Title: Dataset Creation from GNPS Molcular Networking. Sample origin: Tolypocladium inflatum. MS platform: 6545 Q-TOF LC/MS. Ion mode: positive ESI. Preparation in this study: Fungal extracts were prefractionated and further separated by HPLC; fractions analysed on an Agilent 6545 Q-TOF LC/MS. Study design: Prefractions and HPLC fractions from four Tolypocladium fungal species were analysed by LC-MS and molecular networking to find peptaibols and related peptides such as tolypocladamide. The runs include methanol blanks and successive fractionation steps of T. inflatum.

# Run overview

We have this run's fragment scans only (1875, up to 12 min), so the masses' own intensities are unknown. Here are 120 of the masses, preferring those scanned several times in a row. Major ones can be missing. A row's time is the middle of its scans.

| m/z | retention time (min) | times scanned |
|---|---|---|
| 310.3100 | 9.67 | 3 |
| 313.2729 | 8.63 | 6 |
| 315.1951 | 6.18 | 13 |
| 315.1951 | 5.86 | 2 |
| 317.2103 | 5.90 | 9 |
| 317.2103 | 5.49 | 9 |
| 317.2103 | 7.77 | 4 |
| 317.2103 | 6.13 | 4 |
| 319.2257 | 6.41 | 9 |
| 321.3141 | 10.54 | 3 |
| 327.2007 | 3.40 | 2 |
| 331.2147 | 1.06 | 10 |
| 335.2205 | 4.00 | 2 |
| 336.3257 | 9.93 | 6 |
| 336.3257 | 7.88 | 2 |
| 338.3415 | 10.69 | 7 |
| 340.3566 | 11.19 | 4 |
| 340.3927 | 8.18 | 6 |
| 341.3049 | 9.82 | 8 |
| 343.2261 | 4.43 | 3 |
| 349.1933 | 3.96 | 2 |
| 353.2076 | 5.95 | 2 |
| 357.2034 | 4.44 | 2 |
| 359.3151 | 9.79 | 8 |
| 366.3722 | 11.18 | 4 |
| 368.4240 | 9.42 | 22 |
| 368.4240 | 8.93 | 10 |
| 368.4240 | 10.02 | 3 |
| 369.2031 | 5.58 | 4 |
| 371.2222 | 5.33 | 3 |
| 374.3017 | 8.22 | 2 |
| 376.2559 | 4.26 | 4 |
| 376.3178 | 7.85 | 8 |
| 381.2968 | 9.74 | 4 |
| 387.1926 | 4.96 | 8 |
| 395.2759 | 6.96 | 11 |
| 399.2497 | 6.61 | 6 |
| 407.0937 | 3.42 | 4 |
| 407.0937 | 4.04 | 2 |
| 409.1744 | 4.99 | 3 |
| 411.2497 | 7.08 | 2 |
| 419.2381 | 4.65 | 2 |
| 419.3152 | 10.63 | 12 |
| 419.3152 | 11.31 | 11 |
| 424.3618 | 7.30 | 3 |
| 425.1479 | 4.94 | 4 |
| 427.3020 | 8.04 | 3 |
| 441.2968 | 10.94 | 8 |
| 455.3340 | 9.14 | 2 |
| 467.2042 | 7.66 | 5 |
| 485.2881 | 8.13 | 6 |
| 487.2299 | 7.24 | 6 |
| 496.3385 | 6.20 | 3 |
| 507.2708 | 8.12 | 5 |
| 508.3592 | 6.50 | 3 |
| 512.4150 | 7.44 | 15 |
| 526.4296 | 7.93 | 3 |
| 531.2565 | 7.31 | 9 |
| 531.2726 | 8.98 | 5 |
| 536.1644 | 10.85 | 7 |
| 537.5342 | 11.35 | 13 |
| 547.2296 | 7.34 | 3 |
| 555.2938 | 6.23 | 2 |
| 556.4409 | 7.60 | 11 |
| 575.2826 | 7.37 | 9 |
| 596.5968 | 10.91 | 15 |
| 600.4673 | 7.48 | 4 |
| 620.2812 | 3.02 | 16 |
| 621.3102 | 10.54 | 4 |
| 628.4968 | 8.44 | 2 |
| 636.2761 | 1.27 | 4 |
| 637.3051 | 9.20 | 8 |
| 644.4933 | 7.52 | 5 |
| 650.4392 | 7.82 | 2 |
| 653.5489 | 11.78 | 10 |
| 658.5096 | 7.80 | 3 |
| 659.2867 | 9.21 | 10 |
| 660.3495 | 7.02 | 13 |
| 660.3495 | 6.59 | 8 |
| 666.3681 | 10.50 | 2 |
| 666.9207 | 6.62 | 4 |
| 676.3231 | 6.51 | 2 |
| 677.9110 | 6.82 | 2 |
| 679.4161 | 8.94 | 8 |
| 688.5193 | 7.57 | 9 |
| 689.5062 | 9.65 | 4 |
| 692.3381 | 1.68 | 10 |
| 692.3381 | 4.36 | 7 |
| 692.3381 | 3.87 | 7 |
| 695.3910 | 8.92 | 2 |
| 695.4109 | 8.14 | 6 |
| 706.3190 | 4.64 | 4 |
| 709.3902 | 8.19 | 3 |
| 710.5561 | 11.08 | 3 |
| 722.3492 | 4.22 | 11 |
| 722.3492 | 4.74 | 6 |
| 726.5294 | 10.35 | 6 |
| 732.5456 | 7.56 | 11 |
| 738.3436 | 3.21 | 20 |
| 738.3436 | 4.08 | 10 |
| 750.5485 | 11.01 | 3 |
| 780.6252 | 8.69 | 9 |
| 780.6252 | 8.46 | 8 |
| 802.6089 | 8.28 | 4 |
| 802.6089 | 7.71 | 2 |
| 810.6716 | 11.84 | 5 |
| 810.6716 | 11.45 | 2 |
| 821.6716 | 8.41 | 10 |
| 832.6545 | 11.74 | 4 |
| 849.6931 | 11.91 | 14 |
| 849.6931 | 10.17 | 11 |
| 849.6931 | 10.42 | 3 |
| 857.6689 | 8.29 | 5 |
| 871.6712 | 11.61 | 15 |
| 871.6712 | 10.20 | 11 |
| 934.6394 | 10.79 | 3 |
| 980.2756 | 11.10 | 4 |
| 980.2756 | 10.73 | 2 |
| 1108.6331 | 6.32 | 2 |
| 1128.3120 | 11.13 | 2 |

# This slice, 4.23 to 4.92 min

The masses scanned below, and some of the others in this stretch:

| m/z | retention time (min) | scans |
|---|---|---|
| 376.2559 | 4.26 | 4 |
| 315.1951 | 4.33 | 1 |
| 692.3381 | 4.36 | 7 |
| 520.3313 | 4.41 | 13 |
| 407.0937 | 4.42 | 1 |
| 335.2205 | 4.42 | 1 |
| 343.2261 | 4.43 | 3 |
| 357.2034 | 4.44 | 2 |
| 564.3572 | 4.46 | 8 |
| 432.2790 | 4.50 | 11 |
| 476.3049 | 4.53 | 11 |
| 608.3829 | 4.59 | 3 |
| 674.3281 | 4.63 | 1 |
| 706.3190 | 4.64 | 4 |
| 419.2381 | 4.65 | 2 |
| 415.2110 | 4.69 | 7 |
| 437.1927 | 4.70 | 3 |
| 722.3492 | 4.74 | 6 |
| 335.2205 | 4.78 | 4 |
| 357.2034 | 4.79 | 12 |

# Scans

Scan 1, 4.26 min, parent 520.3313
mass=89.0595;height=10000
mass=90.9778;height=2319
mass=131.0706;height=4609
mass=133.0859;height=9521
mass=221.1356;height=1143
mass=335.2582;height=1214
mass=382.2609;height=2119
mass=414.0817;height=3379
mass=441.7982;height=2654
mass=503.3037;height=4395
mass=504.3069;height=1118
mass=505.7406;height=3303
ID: [M+NH4]+ of C22H46O12, probably undecaethylene glycol, OCCOCCOCCOCCOCCOCCOCCOCCOCCOCCOCCO. Estimated probability 0.87.
Structure candidates for C22H46O12 [M+NH4]+, most likely first: undecaethylene glycol, OCCOCCOCCOCCOCCOCCOCCOCCOCCOCCOCCO 0.87; not listed 0.13
Peaks: 503.3037: C22H47O12+ (NH3 lost); 133.0859: C6H13O3+ (*CCOCCOCCO); 131.0706: C6H11O3+; 89.0595: C4H9O2+ (*CCOCCO)

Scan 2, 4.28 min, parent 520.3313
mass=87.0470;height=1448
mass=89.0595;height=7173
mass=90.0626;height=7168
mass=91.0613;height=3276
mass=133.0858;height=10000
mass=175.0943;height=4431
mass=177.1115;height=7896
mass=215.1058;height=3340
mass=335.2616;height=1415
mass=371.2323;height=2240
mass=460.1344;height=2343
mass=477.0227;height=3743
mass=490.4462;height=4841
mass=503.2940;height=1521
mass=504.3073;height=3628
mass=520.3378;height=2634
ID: [M+NH4]+ of C22H46O12, probably undecaethylene glycol, OCCOCCOCCOCCOCCOCCOCCOCCOCCOCCOCCO.

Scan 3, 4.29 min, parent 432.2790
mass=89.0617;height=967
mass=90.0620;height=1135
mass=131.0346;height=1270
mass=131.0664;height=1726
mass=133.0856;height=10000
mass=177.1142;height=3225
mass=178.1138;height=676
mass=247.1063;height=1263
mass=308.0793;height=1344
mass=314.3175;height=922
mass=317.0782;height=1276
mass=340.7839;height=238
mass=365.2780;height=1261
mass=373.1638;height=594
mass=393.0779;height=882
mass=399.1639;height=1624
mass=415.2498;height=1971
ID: Best ion formula, uncertain: C18H42NO10+. This scan alone may not settle the call. Estimated probability 0.70.
Peaks: 177.1142: C11H15NO+•; 133.0856: C6H13O3+; 131.0346: C5H7O4+

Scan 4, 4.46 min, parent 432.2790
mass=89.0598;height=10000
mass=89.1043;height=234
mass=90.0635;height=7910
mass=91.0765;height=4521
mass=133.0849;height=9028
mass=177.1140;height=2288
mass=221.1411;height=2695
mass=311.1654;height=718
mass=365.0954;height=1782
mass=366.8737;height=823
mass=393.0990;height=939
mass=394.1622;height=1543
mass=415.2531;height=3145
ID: Composition C18H42NO10+; not identified further. Estimated probability 0.91. Class: Organooxygen compounds.
Peaks: 415.2531: C18H39O10+ (NH3 lost); 221.1411: C13H19NO2+•; 177.1140: C11H15NO+•; 133.0849: C6H13O3+; 89.0598: C4H9O2+

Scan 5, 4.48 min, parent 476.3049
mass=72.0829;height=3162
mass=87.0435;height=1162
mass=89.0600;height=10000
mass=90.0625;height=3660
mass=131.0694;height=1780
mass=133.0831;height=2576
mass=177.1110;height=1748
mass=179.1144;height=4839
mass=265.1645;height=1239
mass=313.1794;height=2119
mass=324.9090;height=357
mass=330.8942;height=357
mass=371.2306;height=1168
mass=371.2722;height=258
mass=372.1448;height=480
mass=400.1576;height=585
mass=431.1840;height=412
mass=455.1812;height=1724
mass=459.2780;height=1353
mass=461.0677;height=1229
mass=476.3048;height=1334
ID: Composition C20H46NO11+; not identified further. Estimated probability 0.93. Class: Organooxygen compounds.
Peaks: 476.3048: C20H46NO11+ precursor; 459.2780: C20H43O11+ (NH3 lost); 371.2306: C19H33NO6+•; 177.1110: C8H17O4+; 131.0694: C6H11O3+; 89.0600: C4H9O2+; 87.0435: C4H7O2+

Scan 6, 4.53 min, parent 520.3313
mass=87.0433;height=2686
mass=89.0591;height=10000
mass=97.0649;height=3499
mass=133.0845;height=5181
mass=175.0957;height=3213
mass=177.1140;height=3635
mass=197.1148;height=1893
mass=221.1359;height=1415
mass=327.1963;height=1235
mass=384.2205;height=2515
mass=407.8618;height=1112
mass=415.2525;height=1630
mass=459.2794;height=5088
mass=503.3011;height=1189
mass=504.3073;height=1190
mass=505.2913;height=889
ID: Composition C22H50NO12+; not identified further. Estimated probability 0.96. Class: Organooxygen compounds.
Peaks: 459.2794: C20H43O11+ (C2H7NO lost); 415.2525: C18H39O10+ (C4H11NO2 lost); 177.1140: C11H15NO+•; 175.0957: C8H15O4+; 97.0649: C6H9O+; 89.0591: C4H9O2+; 87.0433: C4H7O2+

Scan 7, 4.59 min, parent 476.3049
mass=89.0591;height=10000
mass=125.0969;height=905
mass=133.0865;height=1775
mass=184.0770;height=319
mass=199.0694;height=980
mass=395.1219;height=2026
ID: [M+NH4]+ of C20H42O11, probably decaethylene glycol, OCCOCCOCCOCCOCCOCCOCCOCCOCCOCCO. Estimated probability 0.83. Class: Organooxygen compounds.
Structure candidates for C20H42O11 [M+NH4]+, most likely first: decaethylene glycol, OCCOCCOCCOCCOCCOCCOCCOCCOCCOCCO 0.83; not listed 0.17
Peaks: 133.0865: C6H13O3+ (*CCOCCOCCO); 125.0969: C8H13O+; 89.0591: C4H9O2+ (*CCOCCO)

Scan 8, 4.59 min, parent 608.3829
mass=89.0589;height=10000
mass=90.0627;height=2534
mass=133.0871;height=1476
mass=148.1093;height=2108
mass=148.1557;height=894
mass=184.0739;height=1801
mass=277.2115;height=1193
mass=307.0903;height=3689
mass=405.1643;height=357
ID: Best ion formula, uncertain: C26H58NO14+. Estimated probability 0.75.
Peaks: 307.0903: C11H17NO9+•; 89.0589: C4H9O2+

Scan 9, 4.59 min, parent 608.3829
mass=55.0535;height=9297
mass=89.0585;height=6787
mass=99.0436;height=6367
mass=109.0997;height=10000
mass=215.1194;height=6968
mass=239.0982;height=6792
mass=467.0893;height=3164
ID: Best ion formula, uncertain: C26H58NO14+. This scan alone may not settle the call.

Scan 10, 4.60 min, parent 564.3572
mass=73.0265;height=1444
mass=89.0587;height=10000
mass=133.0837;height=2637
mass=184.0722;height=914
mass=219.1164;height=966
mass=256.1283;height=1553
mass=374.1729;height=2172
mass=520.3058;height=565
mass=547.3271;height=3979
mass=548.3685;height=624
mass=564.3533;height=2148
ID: [M+NH4]+ of C24H50O13, probably dodecaethylene glycol, OCCOCCOCCOCCOCCOCCOCCOCCOCCOCCOCCOCCO.

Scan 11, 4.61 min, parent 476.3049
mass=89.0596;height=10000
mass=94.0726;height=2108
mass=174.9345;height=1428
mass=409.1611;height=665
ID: Tentatively decaethylene glycol, OCCOCCOCCOCCOCCOCCOCCOCCOCCOCCO (C20H42O11, [M+NH4]+). Estimated probability 0.65.
Structure candidates for C20H42O11 [M+NH4]+, most likely first: decaethylene glycol, OCCOCCOCCOCCOCCOCCOCCOCCOCCOCCO 0.65; not listed 0.35
Peaks: 89.0596: C4H9O2+

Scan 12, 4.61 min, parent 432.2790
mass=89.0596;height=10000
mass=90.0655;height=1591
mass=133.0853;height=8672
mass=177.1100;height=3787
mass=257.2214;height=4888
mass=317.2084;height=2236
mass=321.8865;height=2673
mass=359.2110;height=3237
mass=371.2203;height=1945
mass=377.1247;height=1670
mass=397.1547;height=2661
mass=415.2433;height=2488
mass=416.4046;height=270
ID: Composition C18H42NO10+; not identified further. This scan alone may not settle the call.

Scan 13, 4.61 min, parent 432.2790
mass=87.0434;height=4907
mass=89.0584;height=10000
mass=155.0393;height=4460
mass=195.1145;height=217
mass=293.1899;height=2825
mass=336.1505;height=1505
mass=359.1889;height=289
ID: Composition C18H42NO10+; not identified further. This scan alone may not settle the call.

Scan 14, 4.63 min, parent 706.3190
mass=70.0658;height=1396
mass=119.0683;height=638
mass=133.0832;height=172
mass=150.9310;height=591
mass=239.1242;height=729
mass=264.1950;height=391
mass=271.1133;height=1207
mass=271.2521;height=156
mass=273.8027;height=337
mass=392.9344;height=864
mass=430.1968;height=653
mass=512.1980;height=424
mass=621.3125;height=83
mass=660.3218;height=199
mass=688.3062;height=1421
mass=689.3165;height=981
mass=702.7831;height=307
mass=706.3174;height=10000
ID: Precursor loses H2O to 688.3062. By mass alone: 70.0658 C4H8N+.

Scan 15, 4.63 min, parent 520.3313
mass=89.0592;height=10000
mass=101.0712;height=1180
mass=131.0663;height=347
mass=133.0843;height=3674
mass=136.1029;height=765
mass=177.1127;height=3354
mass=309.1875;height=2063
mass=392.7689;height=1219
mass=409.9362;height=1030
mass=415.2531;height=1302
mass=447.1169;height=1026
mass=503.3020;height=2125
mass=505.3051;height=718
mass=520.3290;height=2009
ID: [M+NH4]+ of C22H46O12, probably undecaethylene glycol, OCCOCCOCCOCCOCCOCCOCCOCCOCCOCCOCCO. This scan alone may not settle the call. Estimated probability 0.77.
Structure candidates for C22H46O12 [M+NH4]+, most likely first: undecaethylene glycol, OCCOCCOCCOCCOCCOCCOCCOCCOCCOCCOCCO 0.77; not listed 0.23
Peaks: 520.3290: C22H50NO12+ precursor; 415.2531: C18H39O10+ (*OCCOCCOCCOCCOCCOCCOCCOCCOCCO); 177.1127: C8H17O4+ (*CCOCCOCCOCCO); 89.0592: C4H9O2+ (*CCOCCO)

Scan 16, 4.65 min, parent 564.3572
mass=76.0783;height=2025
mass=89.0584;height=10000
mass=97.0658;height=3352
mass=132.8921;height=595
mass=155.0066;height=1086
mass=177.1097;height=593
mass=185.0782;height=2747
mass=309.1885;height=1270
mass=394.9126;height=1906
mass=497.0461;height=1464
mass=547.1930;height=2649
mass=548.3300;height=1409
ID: Composition C24H54NO13+; not identified further. This scan alone may not settle the call.

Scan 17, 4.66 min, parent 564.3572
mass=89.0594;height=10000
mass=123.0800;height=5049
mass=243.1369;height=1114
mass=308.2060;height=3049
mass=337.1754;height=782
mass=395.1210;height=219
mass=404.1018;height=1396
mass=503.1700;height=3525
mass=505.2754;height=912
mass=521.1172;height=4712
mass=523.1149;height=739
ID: Best ion formula, uncertain: C24H54NO13+. Estimated probability 0.69.
Peaks: 308.2060: C14H30NO6+; 243.1369: C16H19O2+; 123.0800: C8H11O+; 89.0594: C4H9O2+

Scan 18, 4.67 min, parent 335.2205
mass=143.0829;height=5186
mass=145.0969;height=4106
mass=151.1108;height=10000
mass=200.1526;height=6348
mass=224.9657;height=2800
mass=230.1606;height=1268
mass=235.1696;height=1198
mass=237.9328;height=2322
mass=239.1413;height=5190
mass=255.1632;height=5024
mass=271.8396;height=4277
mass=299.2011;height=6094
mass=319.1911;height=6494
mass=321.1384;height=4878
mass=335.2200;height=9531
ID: Best ion formula, uncertain: C20H31O4+.

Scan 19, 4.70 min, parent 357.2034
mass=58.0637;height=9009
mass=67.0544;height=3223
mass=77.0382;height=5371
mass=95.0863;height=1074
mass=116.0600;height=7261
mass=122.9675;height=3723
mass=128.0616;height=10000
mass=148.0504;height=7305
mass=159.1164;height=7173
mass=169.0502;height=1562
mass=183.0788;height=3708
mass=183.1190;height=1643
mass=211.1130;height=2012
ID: Best ion formula, uncertain: C20H30NaO4+. This scan alone may not settle the call. Estimated probability 0.75.
Peaks: 183.0788: C11H12NaO+ (C9H18O3 lost); 169.0502: C8H9O4+ (C12H21Na lost); 159.1164: C12H15+ (C8H15NaO4 lost); 128.0616: C10H8+•; 95.0863: C7H11+; 77.0382: C6H5+; 67.0544: C5H7+

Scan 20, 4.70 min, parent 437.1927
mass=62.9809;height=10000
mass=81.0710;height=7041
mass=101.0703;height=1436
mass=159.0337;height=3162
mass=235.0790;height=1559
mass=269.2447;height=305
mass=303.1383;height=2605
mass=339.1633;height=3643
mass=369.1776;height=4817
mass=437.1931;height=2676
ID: Best ion formula, uncertain: C24H30NaO6+. This scan alone may not settle the call. Some main peaks are unassigned, so the spectrum may be mixed.

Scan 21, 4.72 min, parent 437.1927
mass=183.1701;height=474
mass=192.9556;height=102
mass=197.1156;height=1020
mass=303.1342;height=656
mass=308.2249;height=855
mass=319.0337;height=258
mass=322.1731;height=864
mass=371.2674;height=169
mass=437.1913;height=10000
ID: Best ion formula, uncertain: C24H30NaO6+.

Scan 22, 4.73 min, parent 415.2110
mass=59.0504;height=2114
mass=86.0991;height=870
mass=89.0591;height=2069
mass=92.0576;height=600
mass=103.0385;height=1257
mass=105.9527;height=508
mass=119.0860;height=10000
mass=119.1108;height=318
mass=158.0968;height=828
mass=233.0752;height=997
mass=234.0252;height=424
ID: Best ion formula, uncertain: C24H31O6+. Estimated probability 0.89.
Peaks: 119.0860: C9H11+; 103.0385: C4H7O3+

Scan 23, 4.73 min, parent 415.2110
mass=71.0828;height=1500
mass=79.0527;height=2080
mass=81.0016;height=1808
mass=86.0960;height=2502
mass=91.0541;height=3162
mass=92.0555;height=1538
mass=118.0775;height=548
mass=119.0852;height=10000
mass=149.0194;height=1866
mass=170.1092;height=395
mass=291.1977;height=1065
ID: By mass alone: 119.0852 C9H11+, 91.0541 C7H7+, 86.0960 C5H12N+.

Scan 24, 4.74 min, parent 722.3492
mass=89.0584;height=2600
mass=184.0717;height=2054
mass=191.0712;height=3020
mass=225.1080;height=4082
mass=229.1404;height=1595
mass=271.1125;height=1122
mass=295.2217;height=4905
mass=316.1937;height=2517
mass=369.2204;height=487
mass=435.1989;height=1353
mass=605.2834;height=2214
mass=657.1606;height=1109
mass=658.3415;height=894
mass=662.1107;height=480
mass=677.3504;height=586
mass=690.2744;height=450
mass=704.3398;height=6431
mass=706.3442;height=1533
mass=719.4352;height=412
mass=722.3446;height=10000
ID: Formula candidates: C35H52N3O13+, score 0.20. Precursor loses H2O to 704.3398.

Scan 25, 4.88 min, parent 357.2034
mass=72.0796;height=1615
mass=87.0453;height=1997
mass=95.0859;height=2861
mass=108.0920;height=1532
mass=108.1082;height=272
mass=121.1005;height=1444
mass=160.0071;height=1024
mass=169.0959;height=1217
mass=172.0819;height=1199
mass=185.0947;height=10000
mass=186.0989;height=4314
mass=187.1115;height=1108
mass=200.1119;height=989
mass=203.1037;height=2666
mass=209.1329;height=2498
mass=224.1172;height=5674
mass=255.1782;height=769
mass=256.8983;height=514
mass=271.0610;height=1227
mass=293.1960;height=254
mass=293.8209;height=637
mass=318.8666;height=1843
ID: Best ion formula, uncertain: C20H30NaO4+. This scan alone may not settle the call. Estimated probability 0.88.
Peaks: 224.1172: C14H17NaO+•; 203.1037: C11H16NaO2+ (C9H14O2 lost); 187.1115: C13H15O+ (C7H15NaO3 lost); 185.0947: C13H13O+; 121.1005: C9H13+; 95.0859: C7H11+

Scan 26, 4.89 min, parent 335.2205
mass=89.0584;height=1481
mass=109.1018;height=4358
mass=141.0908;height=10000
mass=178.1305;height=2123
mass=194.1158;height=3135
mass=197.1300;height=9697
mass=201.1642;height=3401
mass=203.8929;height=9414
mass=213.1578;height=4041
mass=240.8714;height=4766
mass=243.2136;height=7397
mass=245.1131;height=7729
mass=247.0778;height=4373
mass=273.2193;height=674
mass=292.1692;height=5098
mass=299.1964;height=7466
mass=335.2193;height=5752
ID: Best ion formula, uncertain: C20H31O4+. Some main peaks are unassigned, so the spectrum may be mixed.

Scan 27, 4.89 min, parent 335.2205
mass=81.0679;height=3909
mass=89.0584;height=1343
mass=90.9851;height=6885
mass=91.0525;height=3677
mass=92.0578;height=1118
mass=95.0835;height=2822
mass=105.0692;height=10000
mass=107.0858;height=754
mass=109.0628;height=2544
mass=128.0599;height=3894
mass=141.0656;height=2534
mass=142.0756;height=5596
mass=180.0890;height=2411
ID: Best ion formula, uncertain: C20H31O4+. Some main peaks are unassigned, so the spectrum may be mixed.

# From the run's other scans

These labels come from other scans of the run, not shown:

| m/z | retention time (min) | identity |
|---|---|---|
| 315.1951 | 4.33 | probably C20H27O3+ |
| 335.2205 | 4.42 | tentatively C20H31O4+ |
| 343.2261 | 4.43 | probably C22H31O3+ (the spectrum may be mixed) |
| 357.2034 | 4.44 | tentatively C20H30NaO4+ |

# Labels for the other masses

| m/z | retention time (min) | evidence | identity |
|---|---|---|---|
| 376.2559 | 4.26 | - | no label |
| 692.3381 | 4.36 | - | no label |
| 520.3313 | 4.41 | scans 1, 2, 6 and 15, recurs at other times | likely undecaethylene glycol, C22H46O12 [M+NH4]+, usually a lab contaminant (perhaps background, or a peak's tail) |
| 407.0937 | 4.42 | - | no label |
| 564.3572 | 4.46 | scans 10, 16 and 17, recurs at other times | likely dodecaethylene glycol, C24H50O13 [M+NH4]+, usually a lab contaminant (perhaps background, or a peak's tail) |
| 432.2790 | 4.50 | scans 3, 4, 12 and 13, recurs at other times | tentatively C18H42NO10+ (perhaps background, or a peak's tail) |
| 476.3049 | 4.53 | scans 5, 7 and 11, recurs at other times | likely decaethylene glycol, C20H42O11 [M+NH4]+, usually a lab contaminant (perhaps background, or a peak's tail) |
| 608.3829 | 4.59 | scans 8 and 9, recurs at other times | tentatively C26H58NO14+ (perhaps background, or a peak's tail) |
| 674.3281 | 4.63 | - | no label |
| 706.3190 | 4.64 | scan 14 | no label |
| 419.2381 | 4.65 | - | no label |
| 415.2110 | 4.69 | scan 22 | tentatively C24H31O6+ |
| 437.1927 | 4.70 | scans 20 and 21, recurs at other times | tentatively C24H30NaO6+ (the spectrum may be mixed) (perhaps background, or a peak's tail) |
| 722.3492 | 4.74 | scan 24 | no label |
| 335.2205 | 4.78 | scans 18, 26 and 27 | tentatively C20H31O4+ |
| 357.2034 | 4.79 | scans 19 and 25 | tentatively C20H30NaO4+ |